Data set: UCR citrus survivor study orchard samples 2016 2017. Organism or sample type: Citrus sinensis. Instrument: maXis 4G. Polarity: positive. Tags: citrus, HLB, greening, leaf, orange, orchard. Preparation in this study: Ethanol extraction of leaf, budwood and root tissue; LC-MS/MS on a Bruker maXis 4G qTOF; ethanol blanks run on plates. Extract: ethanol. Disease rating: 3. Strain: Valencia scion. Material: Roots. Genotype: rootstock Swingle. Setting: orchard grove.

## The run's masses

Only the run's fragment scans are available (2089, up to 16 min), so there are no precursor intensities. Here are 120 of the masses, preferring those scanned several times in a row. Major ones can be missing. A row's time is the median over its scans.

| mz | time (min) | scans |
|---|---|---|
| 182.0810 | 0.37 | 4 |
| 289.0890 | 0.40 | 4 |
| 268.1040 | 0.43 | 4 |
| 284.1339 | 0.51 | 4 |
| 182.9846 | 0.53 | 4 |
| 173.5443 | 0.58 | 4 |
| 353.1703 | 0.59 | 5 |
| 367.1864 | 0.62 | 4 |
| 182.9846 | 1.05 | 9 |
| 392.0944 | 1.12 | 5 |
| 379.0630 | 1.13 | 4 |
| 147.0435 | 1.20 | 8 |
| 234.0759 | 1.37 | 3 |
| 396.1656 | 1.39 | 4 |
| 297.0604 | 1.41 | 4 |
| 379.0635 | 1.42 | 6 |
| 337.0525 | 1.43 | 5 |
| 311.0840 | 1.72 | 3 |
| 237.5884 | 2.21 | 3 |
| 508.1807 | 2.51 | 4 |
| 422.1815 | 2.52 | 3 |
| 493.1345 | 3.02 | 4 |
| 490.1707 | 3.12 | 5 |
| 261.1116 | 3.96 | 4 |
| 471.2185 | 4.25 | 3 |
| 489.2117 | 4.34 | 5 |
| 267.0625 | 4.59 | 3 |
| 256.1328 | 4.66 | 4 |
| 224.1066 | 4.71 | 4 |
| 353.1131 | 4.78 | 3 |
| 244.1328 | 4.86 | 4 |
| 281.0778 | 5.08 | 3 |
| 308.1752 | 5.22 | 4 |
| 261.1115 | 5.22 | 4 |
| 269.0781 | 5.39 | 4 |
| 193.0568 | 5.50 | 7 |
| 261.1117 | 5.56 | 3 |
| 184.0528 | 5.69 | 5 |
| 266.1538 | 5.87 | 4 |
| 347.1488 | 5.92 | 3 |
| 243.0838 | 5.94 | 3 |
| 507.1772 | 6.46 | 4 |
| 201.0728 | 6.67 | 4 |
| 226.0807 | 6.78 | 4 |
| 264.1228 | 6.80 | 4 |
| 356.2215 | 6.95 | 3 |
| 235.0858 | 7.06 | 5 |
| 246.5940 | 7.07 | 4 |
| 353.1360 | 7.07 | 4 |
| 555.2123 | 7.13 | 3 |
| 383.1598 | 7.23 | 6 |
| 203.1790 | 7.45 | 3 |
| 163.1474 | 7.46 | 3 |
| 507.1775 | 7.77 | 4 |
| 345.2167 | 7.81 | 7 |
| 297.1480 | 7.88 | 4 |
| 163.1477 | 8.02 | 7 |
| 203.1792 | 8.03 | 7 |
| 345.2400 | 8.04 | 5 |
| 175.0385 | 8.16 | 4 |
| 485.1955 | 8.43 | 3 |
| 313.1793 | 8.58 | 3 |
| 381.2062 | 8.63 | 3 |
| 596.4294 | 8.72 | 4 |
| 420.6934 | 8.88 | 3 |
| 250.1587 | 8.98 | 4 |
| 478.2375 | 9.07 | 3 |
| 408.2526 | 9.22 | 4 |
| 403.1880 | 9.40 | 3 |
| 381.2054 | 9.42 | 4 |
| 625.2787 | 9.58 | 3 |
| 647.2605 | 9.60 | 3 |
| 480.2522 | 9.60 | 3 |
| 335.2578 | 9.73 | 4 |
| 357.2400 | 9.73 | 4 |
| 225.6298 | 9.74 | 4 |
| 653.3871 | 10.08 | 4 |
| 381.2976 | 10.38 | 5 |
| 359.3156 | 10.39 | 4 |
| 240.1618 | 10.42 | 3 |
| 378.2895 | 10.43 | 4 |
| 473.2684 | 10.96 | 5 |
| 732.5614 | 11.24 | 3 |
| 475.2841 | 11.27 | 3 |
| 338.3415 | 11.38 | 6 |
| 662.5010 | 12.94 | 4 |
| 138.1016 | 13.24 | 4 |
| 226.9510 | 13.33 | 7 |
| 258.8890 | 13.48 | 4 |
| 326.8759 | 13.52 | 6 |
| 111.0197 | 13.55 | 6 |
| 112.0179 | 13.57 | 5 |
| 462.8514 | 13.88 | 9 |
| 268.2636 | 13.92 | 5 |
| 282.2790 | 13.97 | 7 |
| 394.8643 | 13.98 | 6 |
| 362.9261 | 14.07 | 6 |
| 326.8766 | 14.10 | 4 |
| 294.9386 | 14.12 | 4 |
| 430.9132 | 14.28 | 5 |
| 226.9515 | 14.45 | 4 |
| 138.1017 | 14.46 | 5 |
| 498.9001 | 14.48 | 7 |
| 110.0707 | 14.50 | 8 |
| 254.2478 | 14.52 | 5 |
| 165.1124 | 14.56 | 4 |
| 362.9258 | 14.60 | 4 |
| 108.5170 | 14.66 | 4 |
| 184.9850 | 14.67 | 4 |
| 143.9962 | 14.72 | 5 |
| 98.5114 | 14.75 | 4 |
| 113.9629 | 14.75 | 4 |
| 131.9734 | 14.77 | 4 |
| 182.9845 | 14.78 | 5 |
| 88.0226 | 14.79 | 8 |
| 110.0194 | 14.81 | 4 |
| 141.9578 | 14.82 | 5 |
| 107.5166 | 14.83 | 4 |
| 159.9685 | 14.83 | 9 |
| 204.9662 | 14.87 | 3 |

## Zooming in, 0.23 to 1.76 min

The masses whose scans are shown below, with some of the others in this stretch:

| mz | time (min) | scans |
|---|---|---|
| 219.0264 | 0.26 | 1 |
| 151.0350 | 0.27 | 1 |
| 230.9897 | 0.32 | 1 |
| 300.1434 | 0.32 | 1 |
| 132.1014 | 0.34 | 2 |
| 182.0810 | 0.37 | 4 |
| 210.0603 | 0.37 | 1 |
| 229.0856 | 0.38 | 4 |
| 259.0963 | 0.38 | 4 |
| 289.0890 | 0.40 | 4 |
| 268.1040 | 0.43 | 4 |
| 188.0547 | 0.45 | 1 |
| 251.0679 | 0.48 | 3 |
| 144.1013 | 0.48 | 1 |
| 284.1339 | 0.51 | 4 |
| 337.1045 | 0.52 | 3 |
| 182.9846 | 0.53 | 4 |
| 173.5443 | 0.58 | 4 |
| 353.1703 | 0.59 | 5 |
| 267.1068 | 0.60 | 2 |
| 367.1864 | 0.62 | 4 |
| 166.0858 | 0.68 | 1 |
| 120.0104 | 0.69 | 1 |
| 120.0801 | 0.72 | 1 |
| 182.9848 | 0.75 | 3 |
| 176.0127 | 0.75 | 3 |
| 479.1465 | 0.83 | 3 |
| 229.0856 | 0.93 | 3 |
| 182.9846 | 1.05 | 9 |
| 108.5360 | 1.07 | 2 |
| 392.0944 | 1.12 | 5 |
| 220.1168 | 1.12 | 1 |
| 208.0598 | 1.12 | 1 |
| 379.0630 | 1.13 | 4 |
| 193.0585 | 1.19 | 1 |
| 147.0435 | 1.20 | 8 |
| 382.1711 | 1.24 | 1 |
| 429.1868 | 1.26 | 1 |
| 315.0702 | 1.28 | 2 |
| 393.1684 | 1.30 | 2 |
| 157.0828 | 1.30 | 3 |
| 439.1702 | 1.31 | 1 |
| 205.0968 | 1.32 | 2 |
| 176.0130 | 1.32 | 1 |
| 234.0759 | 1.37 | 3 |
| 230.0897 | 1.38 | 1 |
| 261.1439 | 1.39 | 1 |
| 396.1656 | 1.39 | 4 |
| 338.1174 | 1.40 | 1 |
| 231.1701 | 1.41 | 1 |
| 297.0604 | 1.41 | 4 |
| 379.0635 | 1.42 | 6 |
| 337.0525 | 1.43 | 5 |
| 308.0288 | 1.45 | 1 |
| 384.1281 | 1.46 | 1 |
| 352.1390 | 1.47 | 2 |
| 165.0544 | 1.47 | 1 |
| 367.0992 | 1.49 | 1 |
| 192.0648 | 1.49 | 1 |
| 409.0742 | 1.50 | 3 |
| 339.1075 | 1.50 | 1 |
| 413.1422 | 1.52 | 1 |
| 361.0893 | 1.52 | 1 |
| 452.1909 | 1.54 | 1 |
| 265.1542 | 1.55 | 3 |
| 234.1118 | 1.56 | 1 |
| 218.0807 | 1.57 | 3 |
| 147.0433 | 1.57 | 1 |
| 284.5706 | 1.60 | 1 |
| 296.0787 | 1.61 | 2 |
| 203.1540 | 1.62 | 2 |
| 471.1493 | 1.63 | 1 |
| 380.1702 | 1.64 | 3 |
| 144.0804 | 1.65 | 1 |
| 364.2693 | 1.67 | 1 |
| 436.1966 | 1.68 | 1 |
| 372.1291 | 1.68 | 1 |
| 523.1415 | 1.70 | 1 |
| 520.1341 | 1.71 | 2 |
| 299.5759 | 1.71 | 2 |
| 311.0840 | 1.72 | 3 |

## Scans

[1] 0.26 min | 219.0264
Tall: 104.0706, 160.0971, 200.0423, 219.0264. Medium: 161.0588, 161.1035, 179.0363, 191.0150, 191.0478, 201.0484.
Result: Unassigned.

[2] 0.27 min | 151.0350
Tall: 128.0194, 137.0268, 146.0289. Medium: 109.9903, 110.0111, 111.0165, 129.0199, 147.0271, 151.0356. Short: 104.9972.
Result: Probably not a sample metabolite as such: magnesium adduct ion, MgC5H7N2O2+.

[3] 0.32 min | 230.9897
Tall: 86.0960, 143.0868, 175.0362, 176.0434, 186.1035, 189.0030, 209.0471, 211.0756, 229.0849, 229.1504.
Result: Not annotated.

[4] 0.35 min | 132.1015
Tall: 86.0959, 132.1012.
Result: Likely formula C6H13NO2 ([M+H]+, ion C6H14NO2+). Class: Carboxylic acids and derivatives.
Structure candidates for C6H13NO2 [M+H]+, most likely first: Isoleucine, CCC(C)C(N)C(=O)O: 0.26; Leucine, CC(C)CC(N)C(=O)O: 0.05; something else: 0.69
Peaks: 86.0959 = C5H12N+ (loss of CH2O2); 132.1012 = C6H14NO2+ precursor

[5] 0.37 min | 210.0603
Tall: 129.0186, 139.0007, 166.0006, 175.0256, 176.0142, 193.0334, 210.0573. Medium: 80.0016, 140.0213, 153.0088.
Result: Ion formula probably C6H12NO7+.

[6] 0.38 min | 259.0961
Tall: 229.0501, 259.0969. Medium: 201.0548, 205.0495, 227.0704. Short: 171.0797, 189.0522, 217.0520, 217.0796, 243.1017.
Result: Ion formula C15H15O4+; adduct and structure open.
Structure candidates for C15H14O4 [M+H]+, most likely first: 5-Methoxyseselin, COc1cc2c(c3oc(=O)ccc13)C=CC(C)(C)O2: 0.09; Xanthoxyletin, COc1c2c(cc3oc(=O)ccc13)OC(C)(C)C=C2: 0.07; 6-methoxy-8,8-dimethyl-2H,8H-pyrano[3,2-g]chromen-2-one, COC1=CC(C)(C)Oc2cc3oc(=O)ccc3cc21: 0.04; something else: 0.80
Peaks: 171.0797 = C12H11O+ (loss of C3H4O3); 201.0548 = C12H9O3+ (loss of C3H6O); 205.0495 = C11H9O4+ (loss of C4H6); 227.0704 = C14H11O3+ (loss of CH4O); 229.0501 = C13H9O4+ (loss of C2H6); 259.0969 = C15H15O4+ precursor

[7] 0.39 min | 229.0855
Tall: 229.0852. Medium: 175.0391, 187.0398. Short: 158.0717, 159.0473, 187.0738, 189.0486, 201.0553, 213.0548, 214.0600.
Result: Ion formula C14H13O3+; adduct and structure open.
Peaks: 175.0391 = C10H7O3+ (loss of C4H6); 187.0398 = C11H7O3+ (loss of C3H6); 187.0738 = C12H11O2+ (loss of C2H2O); 201.0553 = C12H9O3+ (loss of C2H4); 213.0548 = C13H9O3+ (loss of CH4); 229.0852 = C14H13O3+ precursor

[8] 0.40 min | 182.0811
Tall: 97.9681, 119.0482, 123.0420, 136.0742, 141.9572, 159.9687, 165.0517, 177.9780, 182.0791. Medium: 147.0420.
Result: Likely Tyrosine, NC(Cc1ccc(O)cc1)C(=O)O (C9H11NO3, [M+H]+).

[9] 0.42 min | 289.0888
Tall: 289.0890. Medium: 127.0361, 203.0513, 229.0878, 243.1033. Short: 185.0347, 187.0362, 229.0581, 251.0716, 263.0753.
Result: Ion formula C10H18NaO8+; adduct and structure open. This scan alone may not settle the call.

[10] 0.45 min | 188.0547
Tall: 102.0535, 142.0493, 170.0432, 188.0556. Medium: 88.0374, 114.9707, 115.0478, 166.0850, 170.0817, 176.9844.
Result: Likely formula C7H9NO5 ([M+H]+, ion C7H10NO5+).
Peaks: 102.0535 = C4H8NO2+ (loss of C3H2O3); 142.0493 = C6H8NO3+ (loss of CH2O2); 170.0432 = C7H8NO4+ (loss of H2O); 188.0556 = C7H10NO5+ precursor

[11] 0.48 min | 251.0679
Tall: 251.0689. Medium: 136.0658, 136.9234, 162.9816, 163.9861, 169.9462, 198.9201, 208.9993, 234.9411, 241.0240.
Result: Ion formula C14H12NaO3+; adduct and structure open. This ion alone may not settle the call.

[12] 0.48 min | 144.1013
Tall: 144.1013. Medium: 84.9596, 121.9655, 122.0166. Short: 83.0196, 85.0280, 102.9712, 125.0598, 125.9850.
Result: Ion formula probably C7H14NO2+.

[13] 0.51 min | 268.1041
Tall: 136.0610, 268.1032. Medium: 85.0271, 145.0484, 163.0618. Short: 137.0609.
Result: Likely Adenosine, Nc1ncnc2c1ncn2C1OC(CO)C(O)C1O (C10H13N5O4, [M+H]+).
Structure candidates for C10H13N5O4 [M+H]+, most likely first: Adenosine, Nc1ncnc2c1ncn2C1OC(CO)C(O)C1O: 0.76; something else: 0.24
Peaks: 85.0271 = C4H5O2+; 136.0610 = C5H6N5+ protonated adenine; 145.0484 = C6H9O4+; 163.0618 = C7H7N4O+; 268.1032 = C10H14N5O4+ precursor

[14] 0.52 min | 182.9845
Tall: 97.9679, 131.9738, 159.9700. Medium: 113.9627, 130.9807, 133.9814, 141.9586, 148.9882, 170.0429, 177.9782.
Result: Likely inorganic or metal-containing ion.

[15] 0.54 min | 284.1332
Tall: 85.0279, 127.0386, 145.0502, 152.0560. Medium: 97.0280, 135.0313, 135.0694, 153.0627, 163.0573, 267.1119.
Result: Ion formula probably C10H22NO8+. This scan alone may not settle the call.
Peaks: 85.0279 = C4H5O2+; 97.0280 = C5H5O2+; 127.0386 = C6H7O3+; 145.0502 = C6H9O4+; 152.0560 = C4H10NO5+

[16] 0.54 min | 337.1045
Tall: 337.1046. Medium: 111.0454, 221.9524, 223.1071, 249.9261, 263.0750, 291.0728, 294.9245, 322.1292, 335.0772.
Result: Ion formula C18H18NaO5+; adduct and structure open. This ion alone may not settle the call.

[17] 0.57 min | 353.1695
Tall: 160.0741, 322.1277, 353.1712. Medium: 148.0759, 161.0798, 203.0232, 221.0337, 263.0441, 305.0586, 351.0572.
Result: Ion formula probably C17H25N2O6+. This scan alone may not settle the call.
Peaks: 148.0759 = C9H10NO+; 160.0741 = C10H10NO+; 322.1277 = C16H20NO6+ (loss of CH5N); 353.1712 = C17H25N2O6+ precursor

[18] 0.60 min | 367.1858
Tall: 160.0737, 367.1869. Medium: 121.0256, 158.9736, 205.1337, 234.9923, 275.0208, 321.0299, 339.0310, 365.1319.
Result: Ion formula C18H27N2O6+; adduct and structure open. This scan alone may not settle the call.

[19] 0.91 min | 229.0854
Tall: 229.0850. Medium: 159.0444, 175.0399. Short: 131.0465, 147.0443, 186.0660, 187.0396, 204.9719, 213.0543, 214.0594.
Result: Likely formula C14H12O3 ([M+H]+, ion C14H13O3+).
Structure candidates for C14H12O3 [M+H]+, most likely first: Seselin, CC1(C)C=Cc2c(ccc3ccc(=O)oc23)O1: 0.19; Xanthyletin, CC1(C)C=Cc2cc3ccc(=O)oc3cc2O1: 0.11; something else: 0.70
Peaks: 147.0443 = C9H7O2+ (loss of C5H6O); 159.0444 = C10H7O2+ (loss of C4H6O); 175.0399 = C10H7O3+ (loss of C4H6); 187.0396 = C11H7O3+ (loss of C3H6); 213.0543 = C13H9O3+ (loss of CH4); 229.0850 = C14H13O3+ precursor

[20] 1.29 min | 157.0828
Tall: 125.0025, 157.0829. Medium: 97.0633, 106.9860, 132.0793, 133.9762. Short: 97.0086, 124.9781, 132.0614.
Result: Ion formula C6H14NaO3+; adduct and structure open. This ion alone may not settle the call.

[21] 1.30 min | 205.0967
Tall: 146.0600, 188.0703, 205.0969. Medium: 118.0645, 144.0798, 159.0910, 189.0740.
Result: [M+H]+, C11H12N2O2, NC(Cc1c[nH]c2ccccc12)C(=O)O, Tryptophan [level 2] Alternative with the same formula: O=C(O)CNCc1c[nH]c2ccccc12. (Indoles and derivatives).
Peaks: 118.0645 = C8H8N+ (loss of C3H5NO2); 144.0798 = C10H10N+ (loss of CH3NO2); 146.0600 = C9H8NO+ (loss of C2H5NO); 159.0910 = C10H11N2+ (loss of CH2O2); 188.0703 = C11H10NO2+ (loss of NH3); 205.0969 = C11H13N2O2+ precursor

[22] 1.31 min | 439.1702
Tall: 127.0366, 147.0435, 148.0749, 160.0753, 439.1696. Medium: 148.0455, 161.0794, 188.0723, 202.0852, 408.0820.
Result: Likely formula C20H26N2O9 ([M+H]+, ion C20H27N2O9+). This scan alone may not settle the call.
Structure candidates for C20H26N2O9 [M+H]+, most likely first: CNCCc1c[nH]c2ccc(OC3OC(COC(=O)CC(=O)O)C(O)C(O)C3O)cc12 (in silico): 0.16; something else: 0.84
Peaks: 147.0435 = C9H7O2+; 148.0749 = C9H10NO+; 160.0753 = C10H10NO+; 202.0852 = C12H12NO2+; 439.1696 = C20H27N2O9+ precursor

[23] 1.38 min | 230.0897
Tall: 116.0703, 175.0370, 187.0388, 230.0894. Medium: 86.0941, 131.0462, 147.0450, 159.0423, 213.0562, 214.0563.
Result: Ion formula probably C14H13O3+. What was isolated is the M+1 isotope of that ion.

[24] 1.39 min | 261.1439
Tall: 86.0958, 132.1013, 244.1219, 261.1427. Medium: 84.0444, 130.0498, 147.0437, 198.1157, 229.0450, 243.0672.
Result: Tentatively gamma-Glutamylleucine, CC(C)CC(NC(=O)CCC(N)C(=O)O)C(=O)O or a related isomer (C11H20N2O5, [M+H]+). Class: Carboxylic acids and derivatives.
Structure candidates for C11H20N2O5 [M+H]+, most likely first: gamma-Glutamylleucine, CC(C)CC(NC(=O)CCC(N)C(=O)O)C(=O)O: 0.31; gamma-Glu-Ile, CCC(C)C(NC(=O)CCC(N)C(=O)O)C(=O)O: 0.22; 2-[[(4S)-4-amino-4-carboxybutanoyl]amino]hexanoic acid, CCCCC(NC(=O)CCC(N)C(=O)O)C(=O)O: 0.08; Glu-Leu, CC(C)CC(NC(=O)C(N)CCC(=O)O)C(=O)O: 0.03; something else: 0.36
Peaks: 84.0444 = C4H6NO+; 86.0958 = C5H12N+; 130.0498 = C5H8NO3+; 132.1013 = C6H14NO2+; 147.0437 = C9H7O2+; 261.1427 = C11H21N2O5+ precursor

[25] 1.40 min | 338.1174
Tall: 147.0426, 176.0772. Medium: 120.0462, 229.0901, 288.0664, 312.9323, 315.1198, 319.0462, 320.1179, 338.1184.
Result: Candidate ion formulas, none certain: C15H20N3O4S+ 0.17.

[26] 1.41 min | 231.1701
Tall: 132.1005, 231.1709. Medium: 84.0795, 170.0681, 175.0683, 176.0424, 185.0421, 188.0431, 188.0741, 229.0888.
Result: Ion formula probably C11H23N2O3+. This scan alone may not settle the call.

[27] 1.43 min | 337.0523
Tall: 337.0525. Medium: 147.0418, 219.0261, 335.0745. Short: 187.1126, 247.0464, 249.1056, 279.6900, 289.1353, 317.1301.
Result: Ion formula probably C13H14NaO9+. This ion alone may not settle the call.

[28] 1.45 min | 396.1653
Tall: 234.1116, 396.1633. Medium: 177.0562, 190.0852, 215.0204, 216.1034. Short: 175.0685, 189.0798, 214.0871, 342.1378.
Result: Likely formula C19H25NO8 ([M+H]+, ion C19H26NO8+). This scan alone may not settle the call.
Peaks: 190.0852 = C11H12NO2+; 214.0871 = C13H12NO2+; 234.1116 = C13H16NO3+; 396.1633 = C19H26NO8+ precursor

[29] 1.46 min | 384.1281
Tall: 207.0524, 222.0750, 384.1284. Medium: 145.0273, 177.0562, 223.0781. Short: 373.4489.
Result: Likely formula C17H21NO9 ([M+H]+, ion C17H22NO9+).
Peaks: 145.0273 = C9H5O2+; 222.0750 = C11H12NO4+; 384.1284 = C17H22NO9+ precursor

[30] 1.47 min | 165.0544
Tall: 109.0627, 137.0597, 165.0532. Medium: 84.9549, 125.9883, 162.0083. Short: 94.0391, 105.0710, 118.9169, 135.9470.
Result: Ion formula C9H9O3+; adduct and structure open. This scan alone may not settle the call.

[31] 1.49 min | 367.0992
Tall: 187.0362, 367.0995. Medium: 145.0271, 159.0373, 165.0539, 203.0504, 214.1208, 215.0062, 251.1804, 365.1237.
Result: Ion formula probably C15H20NaO9+.
Peaks: 145.0271 = C9H5O2+; 165.0539 = C9H9O3+; 187.0362 = C9H8NaO3+; 203.0504 = C6H12NaO6+; 367.0995 = C15H20NaO9+ precursor

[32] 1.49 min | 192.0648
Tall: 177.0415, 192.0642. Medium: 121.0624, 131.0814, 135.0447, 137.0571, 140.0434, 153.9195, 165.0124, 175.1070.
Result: Likely formula C10H9NO3 ([M+H]+, ion C10H10NO3+). This scan alone may not settle the call.
Peaks: 135.0447 = C8H7O2+ (loss of C2H3NO); 192.0642 = C10H10NO3+ precursor

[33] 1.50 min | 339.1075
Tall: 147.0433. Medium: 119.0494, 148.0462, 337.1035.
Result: Likely formula C16H18O8 ([M+H]+, ion C16H19O8+).
Structure candidates for C16H18O8 [M+H]+, most likely first: O=C(C=Cc1ccc(O)cc1)OC1CC(O)(C(=O)O)CC(O)C1O: 0.26; 4-P-Coumaroylquinic acid, O=C(C=Cc1ccc(O)cc1)OC1C(O)CC(O)(C(=O)O)CC1O: 0.15; O=C(C=Cc1ccc(O)cc1)OC1(C(=O)O)CC(O)C(O)C(O)C1: 0.05; O=C(C=Cc1ccc(O)cc1)OC(=O)C1(O)CC(O)C(O)C(O)C1: 0.04; something else: 0.50
Peaks: 119.0494 = C8H7O+; 147.0433 = C9H7O2+

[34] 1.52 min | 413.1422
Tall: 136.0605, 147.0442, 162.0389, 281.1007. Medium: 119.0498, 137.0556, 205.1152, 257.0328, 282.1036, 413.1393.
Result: Likely N6-Threonylcarbamoyladenosine, CC(O)C(NC(=O)Nc1ncnc2c1ncn2C1OC(CO)C(O)C1O)C(=O)O (C15H20N6O8, [M+H]+). Class: Purine nucleosides.
Structure candidates for C15H20N6O8 [M+H]+, most likely first: N6-Threonylcarbamoyladenosine, CC(O)C(NC(=O)Nc1ncnc2c1ncn2C1OC(CO)C(O)C1O)C(=O)O: 0.75; CC(O)C(NC(=O)Nc1ncnc2c1ncn2C1(CO)OCC(O)C1O)C(=O)O: 0.03; CC(O)C(NC(=O)Nc1ncnc2nc[nH]c12)C(=O)OC1OC(CO)C(O)C1O: 0.03; something else: 0.19
Peaks: 119.0498 = C8H7O+; 147.0442 = C9H7O2+; 162.0389 = C5H8NO5+; 413.1393 = C15H21N6O8+ precursor

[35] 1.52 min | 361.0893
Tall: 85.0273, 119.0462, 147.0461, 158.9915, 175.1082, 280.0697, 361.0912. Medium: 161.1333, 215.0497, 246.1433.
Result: Elutes with scan 33, and the two masses fit one molecule, C16H18O8, as [M+H]+ there and [M+Na]+ here. So this ion is probably C16H18NaO8+.

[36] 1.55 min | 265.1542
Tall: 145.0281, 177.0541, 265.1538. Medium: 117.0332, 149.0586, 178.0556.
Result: C14H20N2O3, seen as [M+H]+. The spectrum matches Feruloylputrescine, COc1cc(C=CC(=O)NCCCCN)ccc1O (MSI level 2). Belongs to Cinnamic acids and derivatives.
Peaks: 117.0332 = C8H5O+; 145.0281 = C9H5O2+; 149.0586 = C9H9O2+ from *C=Cc1ccc(O)c(OC)c1; 177.0541 = C10H9O3+ feruloyl acylium; 265.1538 = C14H21N2O3+ precursor

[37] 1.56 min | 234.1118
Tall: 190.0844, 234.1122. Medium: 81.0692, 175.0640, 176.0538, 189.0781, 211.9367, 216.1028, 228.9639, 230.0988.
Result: Likely formula C13H15NO3 ([M+H]+, ion C13H16NO3+).
Peaks: 81.0692 = C6H9+; 190.0844 = C11H12NO2+ (loss of C2H4O); 216.1028 = C13H14NO2+ (loss of H2O); 234.1122 = C13H16NO3+ precursor

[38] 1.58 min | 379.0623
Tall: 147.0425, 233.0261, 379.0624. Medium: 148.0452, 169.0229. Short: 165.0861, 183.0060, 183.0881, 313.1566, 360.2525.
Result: Tentatively Coumaroyl + C6H9O8, O=C(C=Cc1ccc(O)cc1)OC(C(=O)O)C(O)C(O)C(O)C(=O)O or a related isomer (C15H16O10, [M+Na]+). This scan alone may not settle the call.
Structure candidates for C15H16O10 [M+Na]+, most likely first: Coumaroyl + C6H9O8, O=C(C=Cc1ccc(O)cc1)OC(C(=O)O)C(O)C(O)C(O)C(=O)O: 0.22; something else: 0.78
Peaks: 233.0261 = C6H10NaO8+; 379.0624 = C15H16NaO10+ precursor

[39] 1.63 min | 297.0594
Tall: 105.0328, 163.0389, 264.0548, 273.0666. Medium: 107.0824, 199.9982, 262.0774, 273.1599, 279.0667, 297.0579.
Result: Ion formula probably C13H13O8+. This scan alone may not settle the call.
Peaks: 105.0328 = C7H5O+; 163.0389 = C9H7O3+; 297.0579 = C13H13O8+ precursor

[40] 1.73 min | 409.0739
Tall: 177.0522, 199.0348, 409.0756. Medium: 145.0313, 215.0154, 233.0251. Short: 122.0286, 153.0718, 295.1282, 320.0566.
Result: Likely formula C16H18O11 ([M+Na]+, ion C16H18NaO11+).

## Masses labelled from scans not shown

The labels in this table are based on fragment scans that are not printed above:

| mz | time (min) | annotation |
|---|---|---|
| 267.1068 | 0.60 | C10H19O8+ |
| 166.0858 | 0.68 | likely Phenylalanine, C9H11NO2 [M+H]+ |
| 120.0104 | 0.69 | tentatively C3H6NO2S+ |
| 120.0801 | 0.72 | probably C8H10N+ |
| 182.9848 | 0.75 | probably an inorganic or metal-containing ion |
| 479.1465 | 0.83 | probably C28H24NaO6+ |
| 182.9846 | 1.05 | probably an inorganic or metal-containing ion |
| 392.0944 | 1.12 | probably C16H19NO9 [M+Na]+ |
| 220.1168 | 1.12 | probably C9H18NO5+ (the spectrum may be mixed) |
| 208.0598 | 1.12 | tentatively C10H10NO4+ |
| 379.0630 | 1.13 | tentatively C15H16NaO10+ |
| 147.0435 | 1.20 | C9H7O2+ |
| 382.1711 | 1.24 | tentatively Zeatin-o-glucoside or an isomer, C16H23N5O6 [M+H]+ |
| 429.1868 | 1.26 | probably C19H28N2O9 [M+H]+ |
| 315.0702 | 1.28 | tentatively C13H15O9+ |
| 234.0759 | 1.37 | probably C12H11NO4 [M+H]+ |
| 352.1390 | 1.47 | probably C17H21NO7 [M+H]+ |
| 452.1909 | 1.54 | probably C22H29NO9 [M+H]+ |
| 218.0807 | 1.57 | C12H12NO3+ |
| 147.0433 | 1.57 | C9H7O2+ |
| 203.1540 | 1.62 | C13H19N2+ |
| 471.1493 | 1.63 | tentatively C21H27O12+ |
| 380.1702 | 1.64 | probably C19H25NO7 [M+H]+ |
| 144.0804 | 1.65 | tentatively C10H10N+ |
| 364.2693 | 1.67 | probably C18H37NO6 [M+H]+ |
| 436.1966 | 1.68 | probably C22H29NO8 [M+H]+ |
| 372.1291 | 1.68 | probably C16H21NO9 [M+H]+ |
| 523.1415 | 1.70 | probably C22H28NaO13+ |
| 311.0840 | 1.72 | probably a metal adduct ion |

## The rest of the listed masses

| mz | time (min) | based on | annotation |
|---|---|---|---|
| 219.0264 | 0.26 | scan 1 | not assigned |
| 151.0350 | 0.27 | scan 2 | probably a magnesium adduct ion |
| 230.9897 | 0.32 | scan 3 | not assigned |
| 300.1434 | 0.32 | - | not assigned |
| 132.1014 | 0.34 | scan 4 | probably C6H13NO2 [M+H]+ |
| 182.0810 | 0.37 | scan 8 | likely Tyrosine, C9H11NO3 [M+H]+ |
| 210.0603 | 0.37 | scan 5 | tentatively C6H12NO7+ |
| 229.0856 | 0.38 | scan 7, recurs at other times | C14H13O3+ (perhaps background, or a peak's tail) |
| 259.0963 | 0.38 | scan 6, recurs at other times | C15H15O4+ (perhaps background, or a peak's tail) |
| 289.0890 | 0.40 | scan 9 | probably C10H18NaO8+ |
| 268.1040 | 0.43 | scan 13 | likely Adenosine, C10H13N5O4 [M+H]+ |
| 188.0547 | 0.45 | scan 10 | probably C7H9NO5 [M+H]+ |
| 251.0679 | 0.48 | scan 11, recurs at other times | probably C14H12NaO3+ (perhaps background, or a peak's tail) |
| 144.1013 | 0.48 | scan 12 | tentatively C7H14NO2+ |
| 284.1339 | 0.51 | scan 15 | tentatively C10H22NO8+ |
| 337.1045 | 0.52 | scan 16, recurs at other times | probably C18H18NaO5+ (perhaps background, or a peak's tail) |
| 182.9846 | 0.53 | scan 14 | probably an inorganic or metal-containing ion |
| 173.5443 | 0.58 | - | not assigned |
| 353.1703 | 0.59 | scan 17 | tentatively C17H25N2O6+ |
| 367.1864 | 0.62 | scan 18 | probably C18H27N2O6+ |
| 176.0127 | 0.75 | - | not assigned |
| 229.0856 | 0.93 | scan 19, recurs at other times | probably C14H12O3 [M+H]+ (perhaps background, or a peak's tail) |
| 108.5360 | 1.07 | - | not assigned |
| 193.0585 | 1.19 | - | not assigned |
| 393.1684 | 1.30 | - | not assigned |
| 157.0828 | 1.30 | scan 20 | probably C6H14NaO3+ |
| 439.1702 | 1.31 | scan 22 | probably C20H26N2O9 [M+H]+ |
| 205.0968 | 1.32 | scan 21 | putatively Tryptophan or an isomer, C11H12N2O2 [M+H]+ |
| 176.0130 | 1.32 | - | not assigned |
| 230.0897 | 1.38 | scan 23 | perhaps an isotope peak of C14H13O3+ |
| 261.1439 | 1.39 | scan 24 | tentatively gamma-Glutamylleucine or an isomer, C11H20N2O5 [M+H]+ |
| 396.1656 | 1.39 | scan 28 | probably C19H25NO8 [M+H]+ |
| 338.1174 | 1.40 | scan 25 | not assigned |
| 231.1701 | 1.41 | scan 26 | tentatively C11H23N2O3+ |
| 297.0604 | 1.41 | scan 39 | tentatively C13H13O8+ |
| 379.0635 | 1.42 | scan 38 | tentatively Coumaroyl + C6H9O8 or an isomer, C15H16O10 [M+Na]+ |
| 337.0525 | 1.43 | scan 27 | tentatively C13H14NaO9+ |
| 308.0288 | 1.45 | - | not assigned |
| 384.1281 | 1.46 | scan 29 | probably C17H21NO9 [M+H]+ |
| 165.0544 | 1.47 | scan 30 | probably C9H9O3+ |
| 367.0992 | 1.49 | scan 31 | tentatively C15H20NaO9+ |
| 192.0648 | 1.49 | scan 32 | probably C10H9NO3 [M+H]+ |
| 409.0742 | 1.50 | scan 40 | probably C16H18O11 [M+Na]+ |
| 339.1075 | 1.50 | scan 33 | probably C16H18O8 [M+H]+ |
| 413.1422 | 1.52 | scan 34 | likely N6-Threonylcarbamoyladenosine, C15H20N6O8 [M+H]+ |
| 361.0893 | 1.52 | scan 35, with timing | probably [M+Na]+ of the molecule that gives 339.1075 (C16H18O8) |
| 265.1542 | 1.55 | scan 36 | putatively Feruloylputrescine, C14H20N2O3 [M+H]+ |
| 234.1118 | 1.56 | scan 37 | probably C13H15NO3 [M+H]+ |
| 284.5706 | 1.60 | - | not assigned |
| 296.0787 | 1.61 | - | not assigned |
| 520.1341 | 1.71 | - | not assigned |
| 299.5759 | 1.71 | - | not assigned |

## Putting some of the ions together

- At 1.50 min, 2 masses probably come from one molecule, C16H18O8: 339.1075 [M+H]+ and 361.0893 [M+Na]+.